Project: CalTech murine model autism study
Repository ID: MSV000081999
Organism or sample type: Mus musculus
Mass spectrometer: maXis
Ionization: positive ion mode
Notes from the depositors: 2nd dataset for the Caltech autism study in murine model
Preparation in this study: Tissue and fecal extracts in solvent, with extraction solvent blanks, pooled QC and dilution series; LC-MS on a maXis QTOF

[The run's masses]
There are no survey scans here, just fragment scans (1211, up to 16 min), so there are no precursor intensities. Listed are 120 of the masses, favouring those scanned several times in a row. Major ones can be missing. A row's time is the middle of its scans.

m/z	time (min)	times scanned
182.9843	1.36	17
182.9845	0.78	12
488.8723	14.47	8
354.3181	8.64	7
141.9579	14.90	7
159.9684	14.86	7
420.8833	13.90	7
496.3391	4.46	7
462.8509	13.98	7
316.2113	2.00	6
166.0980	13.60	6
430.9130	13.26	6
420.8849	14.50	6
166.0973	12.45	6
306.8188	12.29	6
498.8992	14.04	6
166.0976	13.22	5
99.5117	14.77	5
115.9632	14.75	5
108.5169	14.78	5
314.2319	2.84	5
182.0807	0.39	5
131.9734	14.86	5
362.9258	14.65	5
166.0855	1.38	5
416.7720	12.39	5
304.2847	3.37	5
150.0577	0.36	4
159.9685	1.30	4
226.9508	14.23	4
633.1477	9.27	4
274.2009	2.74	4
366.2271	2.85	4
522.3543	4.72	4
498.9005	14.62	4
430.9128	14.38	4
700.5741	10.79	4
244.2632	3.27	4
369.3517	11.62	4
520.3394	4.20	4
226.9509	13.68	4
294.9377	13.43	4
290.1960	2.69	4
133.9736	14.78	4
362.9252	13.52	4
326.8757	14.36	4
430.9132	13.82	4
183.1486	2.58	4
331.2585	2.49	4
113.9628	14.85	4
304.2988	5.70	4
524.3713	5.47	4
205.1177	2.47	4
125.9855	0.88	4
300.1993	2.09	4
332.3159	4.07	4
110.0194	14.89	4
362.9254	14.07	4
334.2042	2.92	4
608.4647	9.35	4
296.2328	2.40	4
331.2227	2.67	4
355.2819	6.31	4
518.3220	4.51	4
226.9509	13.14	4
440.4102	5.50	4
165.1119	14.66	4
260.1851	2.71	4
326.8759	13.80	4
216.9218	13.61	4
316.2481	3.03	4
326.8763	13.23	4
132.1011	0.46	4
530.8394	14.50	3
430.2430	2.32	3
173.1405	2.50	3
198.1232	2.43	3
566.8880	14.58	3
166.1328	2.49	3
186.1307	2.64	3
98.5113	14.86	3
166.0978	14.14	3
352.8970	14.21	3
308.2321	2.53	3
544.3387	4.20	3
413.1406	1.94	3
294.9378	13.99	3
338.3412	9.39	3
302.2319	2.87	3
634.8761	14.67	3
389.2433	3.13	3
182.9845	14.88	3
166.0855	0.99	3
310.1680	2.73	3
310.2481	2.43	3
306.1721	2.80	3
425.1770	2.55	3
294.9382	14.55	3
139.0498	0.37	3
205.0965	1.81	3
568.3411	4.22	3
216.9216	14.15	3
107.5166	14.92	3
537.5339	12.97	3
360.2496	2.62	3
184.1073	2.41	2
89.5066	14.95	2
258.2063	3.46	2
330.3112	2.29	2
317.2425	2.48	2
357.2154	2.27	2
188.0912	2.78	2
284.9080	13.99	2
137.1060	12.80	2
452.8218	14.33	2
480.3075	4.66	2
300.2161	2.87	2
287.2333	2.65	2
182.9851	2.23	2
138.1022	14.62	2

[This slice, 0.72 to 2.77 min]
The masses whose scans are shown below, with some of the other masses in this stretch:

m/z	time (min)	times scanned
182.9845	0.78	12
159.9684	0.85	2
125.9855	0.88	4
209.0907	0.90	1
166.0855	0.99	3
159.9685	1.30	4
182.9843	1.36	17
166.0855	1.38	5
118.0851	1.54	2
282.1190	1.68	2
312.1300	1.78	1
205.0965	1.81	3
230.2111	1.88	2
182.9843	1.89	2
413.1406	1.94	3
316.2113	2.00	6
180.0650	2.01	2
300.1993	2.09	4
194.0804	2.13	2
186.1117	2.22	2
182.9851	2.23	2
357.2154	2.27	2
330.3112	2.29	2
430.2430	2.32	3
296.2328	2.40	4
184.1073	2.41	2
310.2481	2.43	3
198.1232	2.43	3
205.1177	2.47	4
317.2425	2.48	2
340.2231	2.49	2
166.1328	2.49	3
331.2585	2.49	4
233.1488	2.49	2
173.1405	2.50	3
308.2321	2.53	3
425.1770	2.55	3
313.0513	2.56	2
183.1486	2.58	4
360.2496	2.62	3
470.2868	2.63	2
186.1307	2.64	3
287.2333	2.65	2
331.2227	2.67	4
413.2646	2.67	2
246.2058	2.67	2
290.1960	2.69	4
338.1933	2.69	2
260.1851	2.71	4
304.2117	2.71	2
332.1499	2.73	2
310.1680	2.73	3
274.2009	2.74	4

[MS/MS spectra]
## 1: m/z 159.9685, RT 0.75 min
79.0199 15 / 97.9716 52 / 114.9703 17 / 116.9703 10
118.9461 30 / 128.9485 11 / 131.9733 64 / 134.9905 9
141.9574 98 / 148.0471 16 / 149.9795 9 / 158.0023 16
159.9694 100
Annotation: Tentative composition C4H2NO4S+. This scan alone may not settle the call.

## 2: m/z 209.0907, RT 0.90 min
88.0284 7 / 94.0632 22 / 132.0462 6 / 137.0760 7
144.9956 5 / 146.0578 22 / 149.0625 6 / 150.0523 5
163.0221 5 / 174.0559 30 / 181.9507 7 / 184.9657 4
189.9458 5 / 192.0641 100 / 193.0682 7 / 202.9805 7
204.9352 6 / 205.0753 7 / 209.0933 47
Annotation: Ion C10H13N2O3+, likely [M+H]+ of C10H12N2O3; structure open. This scan alone may not settle the call.
Peak formulas, by exact mass:
- 209.0933 C10H13N2O3+ precursor
- 192.0641 C10H10NO3+ (NH3 lost)
- 174.0559 C10H8NO2+ (H2O + NH3 lost)
Ranked candidates for C10H12N2O3 [M+H]+:
- Kynurenine, Nc1ccccc1C(=O)CC(N)C(=O)O, p=0.27
- none of these, p=0.73

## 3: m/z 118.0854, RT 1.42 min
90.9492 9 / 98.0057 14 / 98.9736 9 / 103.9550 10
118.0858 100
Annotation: Tentative composition C5H12NO2+.

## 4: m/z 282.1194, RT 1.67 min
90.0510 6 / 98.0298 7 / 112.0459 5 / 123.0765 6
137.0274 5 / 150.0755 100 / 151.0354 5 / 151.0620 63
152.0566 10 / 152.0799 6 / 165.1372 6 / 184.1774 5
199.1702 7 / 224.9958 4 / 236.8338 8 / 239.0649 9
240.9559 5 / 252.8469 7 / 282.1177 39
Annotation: The ion is C11H16N5O4+. Class: Purine nucleosides.
Peak formulas, by exact mass:
- 282.1177 C11H16N5O4+ precursor
- 152.0566 C5H6N5O+
- 151.0620 C6H7N4O+
- 150.0755 C5H12NO4+
- 123.0765 C3H11N2O3+

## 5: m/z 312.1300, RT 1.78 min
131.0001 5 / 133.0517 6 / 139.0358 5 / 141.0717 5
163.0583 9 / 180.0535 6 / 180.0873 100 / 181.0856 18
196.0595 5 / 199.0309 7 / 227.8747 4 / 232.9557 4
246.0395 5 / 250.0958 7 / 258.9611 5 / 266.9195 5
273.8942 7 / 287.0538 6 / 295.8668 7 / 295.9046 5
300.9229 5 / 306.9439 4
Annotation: Ion C12H18N5O5+, likely [M+H]+ of C12H17N5O5; structure open. Class: Purine nucleosides.
Peak formulas, by exact mass:
- 196.0595 C9H10NO4+
- 180.0873 C7H10N5O+
- 139.0358 C2H7N2O5+
Ranked candidates for C12H17N5O5 [M+H]+:
- N2,N2-Dimethylguanosine, CN(C)c1nc2c(ncn2C2OC(CO)C(O)C2O)c(=O)[nH]1, p=0.39
- none of these, p=0.61

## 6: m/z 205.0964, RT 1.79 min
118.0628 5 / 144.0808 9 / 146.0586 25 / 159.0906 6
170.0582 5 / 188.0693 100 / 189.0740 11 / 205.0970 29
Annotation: Tryptophan, C11H12N2O2, [M+H]+, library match (level 2). SMILES c1ccc2[nH]cc(CC(N)C(=O)O)c2c1 The spectrum does not separate it from O=C(O)CNCc1c[nH]c2ccccc12. Belongs to Organoheterocyclic compounds / Indoles and derivatives.
Peak formulas, by exact mass:
- 205.0970 C11H13N2O2+ precursor
- 188.0693 C11H10NO2+ (NH3 lost)
- 159.0906 C10H11N2+ (CH2O2 lost)
- 146.0586 C9H8NO+ (C2H5NO lost)
- 144.0808 C10H10N+ (CH3NO2 lost)

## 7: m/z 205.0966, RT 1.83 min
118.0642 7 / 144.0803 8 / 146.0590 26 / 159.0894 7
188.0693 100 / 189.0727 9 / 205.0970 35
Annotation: [M+H]+, C11H12N2O2, NC(Cc1c[nH]c2ccccc12)C(=O)O, Tryptophan [level 2] Ambiguous: O=C(O)CNCc1c[nH]c2ccccc12 fits too.
Peak formulas, by exact mass:
- 205.0970 C11H13N2O2+ precursor
- 188.0693 C11H10NO2+ (NH3 lost)
- 146.0590 C9H8NO+ (C2H5NO lost)
- 144.0803 C10H10N+ (CH3NO2 lost)
- 118.0642 C8H8N+ (C3H5NO2 lost)

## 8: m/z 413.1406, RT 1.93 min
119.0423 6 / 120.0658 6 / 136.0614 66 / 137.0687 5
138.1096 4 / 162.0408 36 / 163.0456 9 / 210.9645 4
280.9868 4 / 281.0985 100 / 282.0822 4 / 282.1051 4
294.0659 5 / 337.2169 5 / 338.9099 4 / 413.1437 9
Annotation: Formula C15H20N6O8, ion [M+H]+. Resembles N6-Threonylcarbamoyladenosine (C(NC(=O)Nc1ncnc2c1ncn2C1OC(CO)C(O)C1O)(C(=O)O)C(C)O) but not peak for peak; possibly an isomer.
Peak formulas, by exact mass:
- 413.1437 C15H21N6O8+ precursor
- 281.0985 C10H13N6O4+
- 162.0408 C6H4N5O+
- 120.0658 C4H10NO3+

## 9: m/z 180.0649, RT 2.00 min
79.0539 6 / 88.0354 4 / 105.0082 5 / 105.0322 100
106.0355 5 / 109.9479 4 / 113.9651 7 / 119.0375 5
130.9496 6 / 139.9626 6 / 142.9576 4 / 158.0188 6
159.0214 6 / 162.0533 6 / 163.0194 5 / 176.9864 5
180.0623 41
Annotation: The ion is C9H10NO3+.
Peak formulas, by exact mass:
- 162.0533 C9H8NO2+ (H2O lost)
- 105.0322 C7H5O+ (C2H5NO2 lost)
- 79.0539 C6H7+

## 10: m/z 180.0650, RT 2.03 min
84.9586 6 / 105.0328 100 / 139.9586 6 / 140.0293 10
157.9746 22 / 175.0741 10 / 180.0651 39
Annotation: The ion is C9H10NO3+.
Peak formulas, by exact mass:
- 180.0651 C9H10NO3+ precursor
- 105.0328 C7H5O+ (C2H5NO2 lost)

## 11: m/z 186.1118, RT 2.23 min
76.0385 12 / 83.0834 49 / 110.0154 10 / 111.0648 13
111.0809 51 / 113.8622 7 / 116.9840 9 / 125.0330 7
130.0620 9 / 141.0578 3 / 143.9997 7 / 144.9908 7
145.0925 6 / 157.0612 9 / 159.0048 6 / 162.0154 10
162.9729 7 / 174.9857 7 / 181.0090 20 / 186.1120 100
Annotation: Ion C9H16NO3+, likely [M+H]+ of C9H15NO3; structure open.

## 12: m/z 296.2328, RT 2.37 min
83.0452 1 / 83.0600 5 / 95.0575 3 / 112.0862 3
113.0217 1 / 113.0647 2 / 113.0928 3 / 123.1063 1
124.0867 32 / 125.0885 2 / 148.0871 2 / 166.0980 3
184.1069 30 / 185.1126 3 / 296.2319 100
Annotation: Ion C16H30N3O2+, likely [M+H]+ of C16H29N3O2; structure open.
Peak formulas, by exact mass:
- 296.2319 C16H30N3O2+ precursor
- 184.1069 C8H14N3O2+
- 166.0980 C8H12N3O+
- 148.0871 C8H10N3+
- 124.0867 C6H10N3+
- 112.0862 C5H10N3+
- 83.0600 C4H7N2+

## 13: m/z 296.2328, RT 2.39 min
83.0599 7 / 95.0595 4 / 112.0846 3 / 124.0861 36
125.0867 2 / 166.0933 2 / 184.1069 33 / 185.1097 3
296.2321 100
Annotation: Ion C16H30N3O2+, likely [M+H]+ of C16H29N3O2; structure open.
Peak formulas, by exact mass:
- 296.2321 C16H30N3O2+ precursor
- 184.1069 C8H14N3O2+
- 124.0861 C6H10N3+
- 95.0595 C5H7N2+
- 83.0599 C4H7N2+

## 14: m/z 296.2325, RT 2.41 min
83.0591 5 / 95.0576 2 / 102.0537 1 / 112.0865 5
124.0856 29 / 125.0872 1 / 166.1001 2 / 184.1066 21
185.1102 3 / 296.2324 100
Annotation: Ion C16H30N3O2+, likely [M+H]+ of C16H29N3O2; structure open.
Peak formulas, by exact mass:
- 296.2324 C16H30N3O2+ precursor
- 184.1066 C8H14N3O2+
- 124.0856 C6H10N3+
- 112.0865 C5H10N3+
- 102.0537 C4H8NO2+
- 83.0591 C4H7N2+

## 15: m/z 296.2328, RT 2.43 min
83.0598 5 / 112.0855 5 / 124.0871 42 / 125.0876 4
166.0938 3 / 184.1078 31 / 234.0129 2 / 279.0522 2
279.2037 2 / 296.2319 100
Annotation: Ion C16H30N3O2+, likely [M+H]+ of C16H29N3O2; structure open.
Peak formulas, by exact mass:
- 296.2319 C16H30N3O2+ precursor
- 184.1078 C8H14N3O2+
- 124.0871 C6H10N3+
- 112.0855 C5H10N3+
- 83.0598 C4H7N2+

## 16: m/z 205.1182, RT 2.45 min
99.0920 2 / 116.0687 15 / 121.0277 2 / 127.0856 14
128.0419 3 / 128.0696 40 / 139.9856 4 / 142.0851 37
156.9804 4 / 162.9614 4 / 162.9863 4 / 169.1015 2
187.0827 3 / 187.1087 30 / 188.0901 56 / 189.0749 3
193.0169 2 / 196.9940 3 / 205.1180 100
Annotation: Ion C8H17N2O4+, likely [M+H]+ of C8H16N2O4; structure open.
Peak formulas, by exact mass:
- 205.1180 C8H17N2O4+ precursor
- 188.0901 C8H14NO4+ (NH3 lost)
- 187.1087 C8H15N2O3+ (H2O lost)
- 142.0851 C7H12NO2+ (CH5NO2 lost)
- 128.0696 C6H10NO2+ (C2H7NO2 lost)
- 127.0856 C6H11N2O+ (C2H6O3 lost)
- 99.0920 C5H11N2+
Ranked candidates for C8H16N2O4 [M+H]+:
- 5-amino-2-(2-carboxyethylamino)pentanoic acid, NCCCC(NCCC(=O)O)C(=O)O, p=0.43
- 2-amino-5-(2-carboxyethylamino)pentanoic acid, NC(CCCNCCC(=O)O)C(=O)O, p=0.09
- NCCCNC(CCC(=O)O)C(=O)O, p=0.07
- Octopinic acid, CC(NC(CCCN)C(=O)O)C(=O)O, p=0.03
- none of these, p=0.38

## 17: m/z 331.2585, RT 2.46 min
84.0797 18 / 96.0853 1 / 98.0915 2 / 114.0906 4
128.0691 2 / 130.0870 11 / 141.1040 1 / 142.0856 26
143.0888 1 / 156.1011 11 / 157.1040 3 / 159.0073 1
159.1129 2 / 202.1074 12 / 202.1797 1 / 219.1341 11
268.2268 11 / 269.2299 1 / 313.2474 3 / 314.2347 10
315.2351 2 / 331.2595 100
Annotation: Ion C17H35N2O4+, likely [M+H]+ of C17H34N2O4; structure open. Class: Carboxylic acids and derivatives.
Peak formulas, by exact mass:
- 331.2595 C17H35N2O4+ precursor
- 313.2474 C17H33N2O3+ (H2O lost)
- 268.2268 C16H30NO2+ (CH5NO2 lost)
- 219.1341 C9H19N2O4+
- 202.1797 C11H24NO2+
- 202.1074 C9H16NO4+
- 159.1129 C7H15N2O2+
- 156.1011 C8H14NO2+
- 142.0856 C7H12NO2+
- 130.0870 C6H12NO2+
- 128.0691 C6H10NO2+
- 114.0906 C6H12NO+
- 84.0797 C5H10N+

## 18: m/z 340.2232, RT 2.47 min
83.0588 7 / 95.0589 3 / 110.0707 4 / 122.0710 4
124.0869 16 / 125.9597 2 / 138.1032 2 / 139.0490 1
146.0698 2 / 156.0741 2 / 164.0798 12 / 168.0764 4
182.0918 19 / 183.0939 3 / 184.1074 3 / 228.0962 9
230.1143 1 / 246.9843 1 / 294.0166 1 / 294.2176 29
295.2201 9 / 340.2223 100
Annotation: Ion C17H30N3O4+, likely [M+H]+ of C17H29N3O4; structure open. Class: Carboxylic acids and derivatives.
Peak formulas, by exact mass:
- 340.2223 C17H30N3O4+ precursor
- 294.2176 C16H28N3O2+ (CH2O2 lost)
- 230.1143 C9H16N3O4+
- 228.0962 C9H14N3O4+
- 184.1074 C8H14N3O2+
- 182.0918 C8H12N3O2+
- 168.0764 C7H10N3O2+
- 146.0698 C8H8N3+
- 139.0490 C6H7N2O2+
- 138.1032 C7H12N3+
- 124.0869 C6H10N3+
- 122.0710 C6H8N3+
- 110.0707 C5H8N3+
- 95.0589 C5H7N2+
Ranked candidates for C17H29N3O4 [M+H]+:
- CCCCCCCCOC(=O)CCNC(Cc1cnc[nH]1)C(=O)O (in silico), p=0.20
- none of these, p=0.80

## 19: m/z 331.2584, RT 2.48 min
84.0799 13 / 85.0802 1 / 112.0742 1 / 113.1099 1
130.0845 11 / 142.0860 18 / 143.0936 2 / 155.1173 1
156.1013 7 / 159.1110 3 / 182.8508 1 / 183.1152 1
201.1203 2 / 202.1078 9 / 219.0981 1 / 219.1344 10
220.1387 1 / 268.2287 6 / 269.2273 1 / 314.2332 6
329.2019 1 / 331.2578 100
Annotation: Ion C17H35N2O4+, likely [M+H]+ of C17H34N2O4; structure open. Class: Carboxylic acids and derivatives.
Peak formulas, by exact mass:
- 331.2578 C17H35N2O4+ precursor
- 314.2332 C17H32NO4+ (NH3 lost)
- 268.2287 C16H30NO2+ (CH5NO2 lost)
- 219.1344 C9H19N2O4+
- 202.1078 C9H16NO4+
- 156.1013 C8H14NO2+
- 155.1173 C8H15N2O+
- 142.0860 C7H12NO2+
- 112.0742 C6H10NO+
- 84.0799 C5H10N+

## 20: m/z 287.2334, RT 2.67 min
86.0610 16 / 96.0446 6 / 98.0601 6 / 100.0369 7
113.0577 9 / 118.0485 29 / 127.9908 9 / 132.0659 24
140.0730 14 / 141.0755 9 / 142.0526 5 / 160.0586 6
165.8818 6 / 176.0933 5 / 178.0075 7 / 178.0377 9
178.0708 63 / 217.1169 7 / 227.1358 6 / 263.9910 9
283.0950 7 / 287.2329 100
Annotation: Tentative composition C15H31N2O3+. This scan alone may not settle the call.

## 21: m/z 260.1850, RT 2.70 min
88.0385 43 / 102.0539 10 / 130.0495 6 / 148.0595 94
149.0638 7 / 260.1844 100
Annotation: The ion is C13H26NO4+. Class: Carboxylic acids and derivatives.
Peak formulas, by exact mass:
- 260.1844 C13H26NO4+ precursor
- 148.0595 C5H10NO4+
- 130.0495 C5H8NO3+
- 102.0539 C4H8NO2+
- 88.0385 C3H6NO2+

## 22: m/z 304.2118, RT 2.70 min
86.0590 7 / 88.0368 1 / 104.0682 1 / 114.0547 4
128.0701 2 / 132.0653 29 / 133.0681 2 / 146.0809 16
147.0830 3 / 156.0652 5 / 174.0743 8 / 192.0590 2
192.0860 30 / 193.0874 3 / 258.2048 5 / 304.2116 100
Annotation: Ion C15H30NO5+, likely [M+H]+ of C15H29NO5; structure open. Class: Carboxylic acids and derivatives.
Peak formulas, by exact mass:
- 304.2116 C15H30NO5+ precursor
- 258.2048 C14H28NO3+ (CH2O2 lost)
- 192.0860 C7H14NO5+
- 174.0743 C7H12NO4+
- 156.0652 C7H10NO3+
- 146.0809 C6H12NO3+
- 132.0653 C5H10NO3+
- 128.0701 C6H10NO2+
- 114.0547 C5H8NO2+
- 86.0590 C4H8NO+

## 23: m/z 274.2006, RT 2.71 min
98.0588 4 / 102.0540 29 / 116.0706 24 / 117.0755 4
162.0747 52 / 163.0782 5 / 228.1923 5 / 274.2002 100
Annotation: Ion C14H28NO4+, likely [M+H]+ of C14H27NO4; structure open. Class: Carboxylic acids and derivatives.
Peak formulas, by exact mass:
- 274.2002 C14H28NO4+ precursor
- 162.0747 C6H12NO4+
- 116.0706 C5H10NO2+
- 102.0540 C4H8NO2+
- 98.0588 C5H8NO+

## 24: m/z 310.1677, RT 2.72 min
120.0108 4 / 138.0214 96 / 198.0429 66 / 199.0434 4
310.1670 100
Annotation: Candidate ion formulas, none certain: C13H28NO5S+, score 0.63. Top candidate: [M+H]+ of C13H27NO5S. If C13H28NO5S+: assigned ions: 198.0429 C5H12NO5S+, 138.0214 C3H8NO3S+, 120.0108 C3H6NO2S+.

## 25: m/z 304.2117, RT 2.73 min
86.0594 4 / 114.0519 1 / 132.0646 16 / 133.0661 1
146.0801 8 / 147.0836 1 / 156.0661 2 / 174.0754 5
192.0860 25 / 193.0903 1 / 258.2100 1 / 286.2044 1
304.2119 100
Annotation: Ion C15H30NO5+, likely [M+H]+ of C15H29NO5; structure open. Class: Carboxylic acids and derivatives.
Peak formulas, by exact mass:
- 304.2119 C15H30NO5+ precursor
- 192.0860 C7H14NO5+
- 174.0754 C7H12NO4+
- 156.0661 C7H10NO3+
- 146.0801 C6H12NO3+
- 132.0646 C5H10NO3+
- 86.0594 C4H8NO+

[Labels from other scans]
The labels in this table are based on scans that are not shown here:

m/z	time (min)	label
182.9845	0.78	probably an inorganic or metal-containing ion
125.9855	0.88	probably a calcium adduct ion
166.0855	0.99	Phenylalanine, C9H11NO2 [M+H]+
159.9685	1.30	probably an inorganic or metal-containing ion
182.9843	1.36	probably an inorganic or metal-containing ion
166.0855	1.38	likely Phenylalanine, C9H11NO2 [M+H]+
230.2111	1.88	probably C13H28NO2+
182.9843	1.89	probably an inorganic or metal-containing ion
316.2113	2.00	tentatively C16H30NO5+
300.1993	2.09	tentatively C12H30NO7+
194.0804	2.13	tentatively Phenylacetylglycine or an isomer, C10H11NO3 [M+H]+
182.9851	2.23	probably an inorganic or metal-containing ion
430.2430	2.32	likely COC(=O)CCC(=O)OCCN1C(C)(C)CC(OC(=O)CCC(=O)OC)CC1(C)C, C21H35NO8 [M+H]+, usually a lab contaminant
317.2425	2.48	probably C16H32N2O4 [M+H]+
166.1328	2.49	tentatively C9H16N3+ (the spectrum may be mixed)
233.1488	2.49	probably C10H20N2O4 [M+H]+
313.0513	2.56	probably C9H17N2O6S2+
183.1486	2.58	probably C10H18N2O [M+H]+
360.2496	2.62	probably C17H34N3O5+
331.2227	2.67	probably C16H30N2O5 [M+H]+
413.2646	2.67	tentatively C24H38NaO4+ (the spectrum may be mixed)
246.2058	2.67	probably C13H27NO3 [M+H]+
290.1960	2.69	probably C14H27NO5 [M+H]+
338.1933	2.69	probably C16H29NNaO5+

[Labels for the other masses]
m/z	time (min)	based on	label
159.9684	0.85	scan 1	tentatively C4H2NO4S+
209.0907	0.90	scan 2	probably C10H12N2O3 [M+H]+
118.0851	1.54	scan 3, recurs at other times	tentatively C5H12NO2+ (perhaps background, or a peak's tail)
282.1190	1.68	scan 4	C11H16N5O4+
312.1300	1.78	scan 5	probably C12H17N5O5 [M+H]+
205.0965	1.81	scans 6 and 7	putatively Tryptophan or an isomer, C11H12N2O2 [M+H]+
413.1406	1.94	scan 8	tentatively N6-Threonylcarbamoyladenosine or an isomer, C15H20N6O8 [M+H]+
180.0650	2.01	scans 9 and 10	C9H10NO3+
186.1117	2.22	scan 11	probably C9H15NO3 [M+H]+
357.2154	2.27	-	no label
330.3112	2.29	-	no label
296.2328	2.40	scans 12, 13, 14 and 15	probably C16H29N3O2 [M+H]+
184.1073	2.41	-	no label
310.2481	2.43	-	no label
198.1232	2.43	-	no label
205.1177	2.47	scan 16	probably C8H16N2O4 [M+H]+
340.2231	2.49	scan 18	probably C17H29N3O4 [M+H]+
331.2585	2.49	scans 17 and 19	probably C17H34N2O4 [M+H]+
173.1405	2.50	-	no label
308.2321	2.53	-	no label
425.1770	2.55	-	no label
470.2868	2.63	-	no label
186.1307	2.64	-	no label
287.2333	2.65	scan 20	tentatively C15H31N2O3+
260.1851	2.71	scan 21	C13H26NO4+
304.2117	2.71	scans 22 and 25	probably C15H29NO5 [M+H]+
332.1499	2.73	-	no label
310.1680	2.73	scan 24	no label
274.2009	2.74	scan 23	probably C14H27NO4 [M+H]+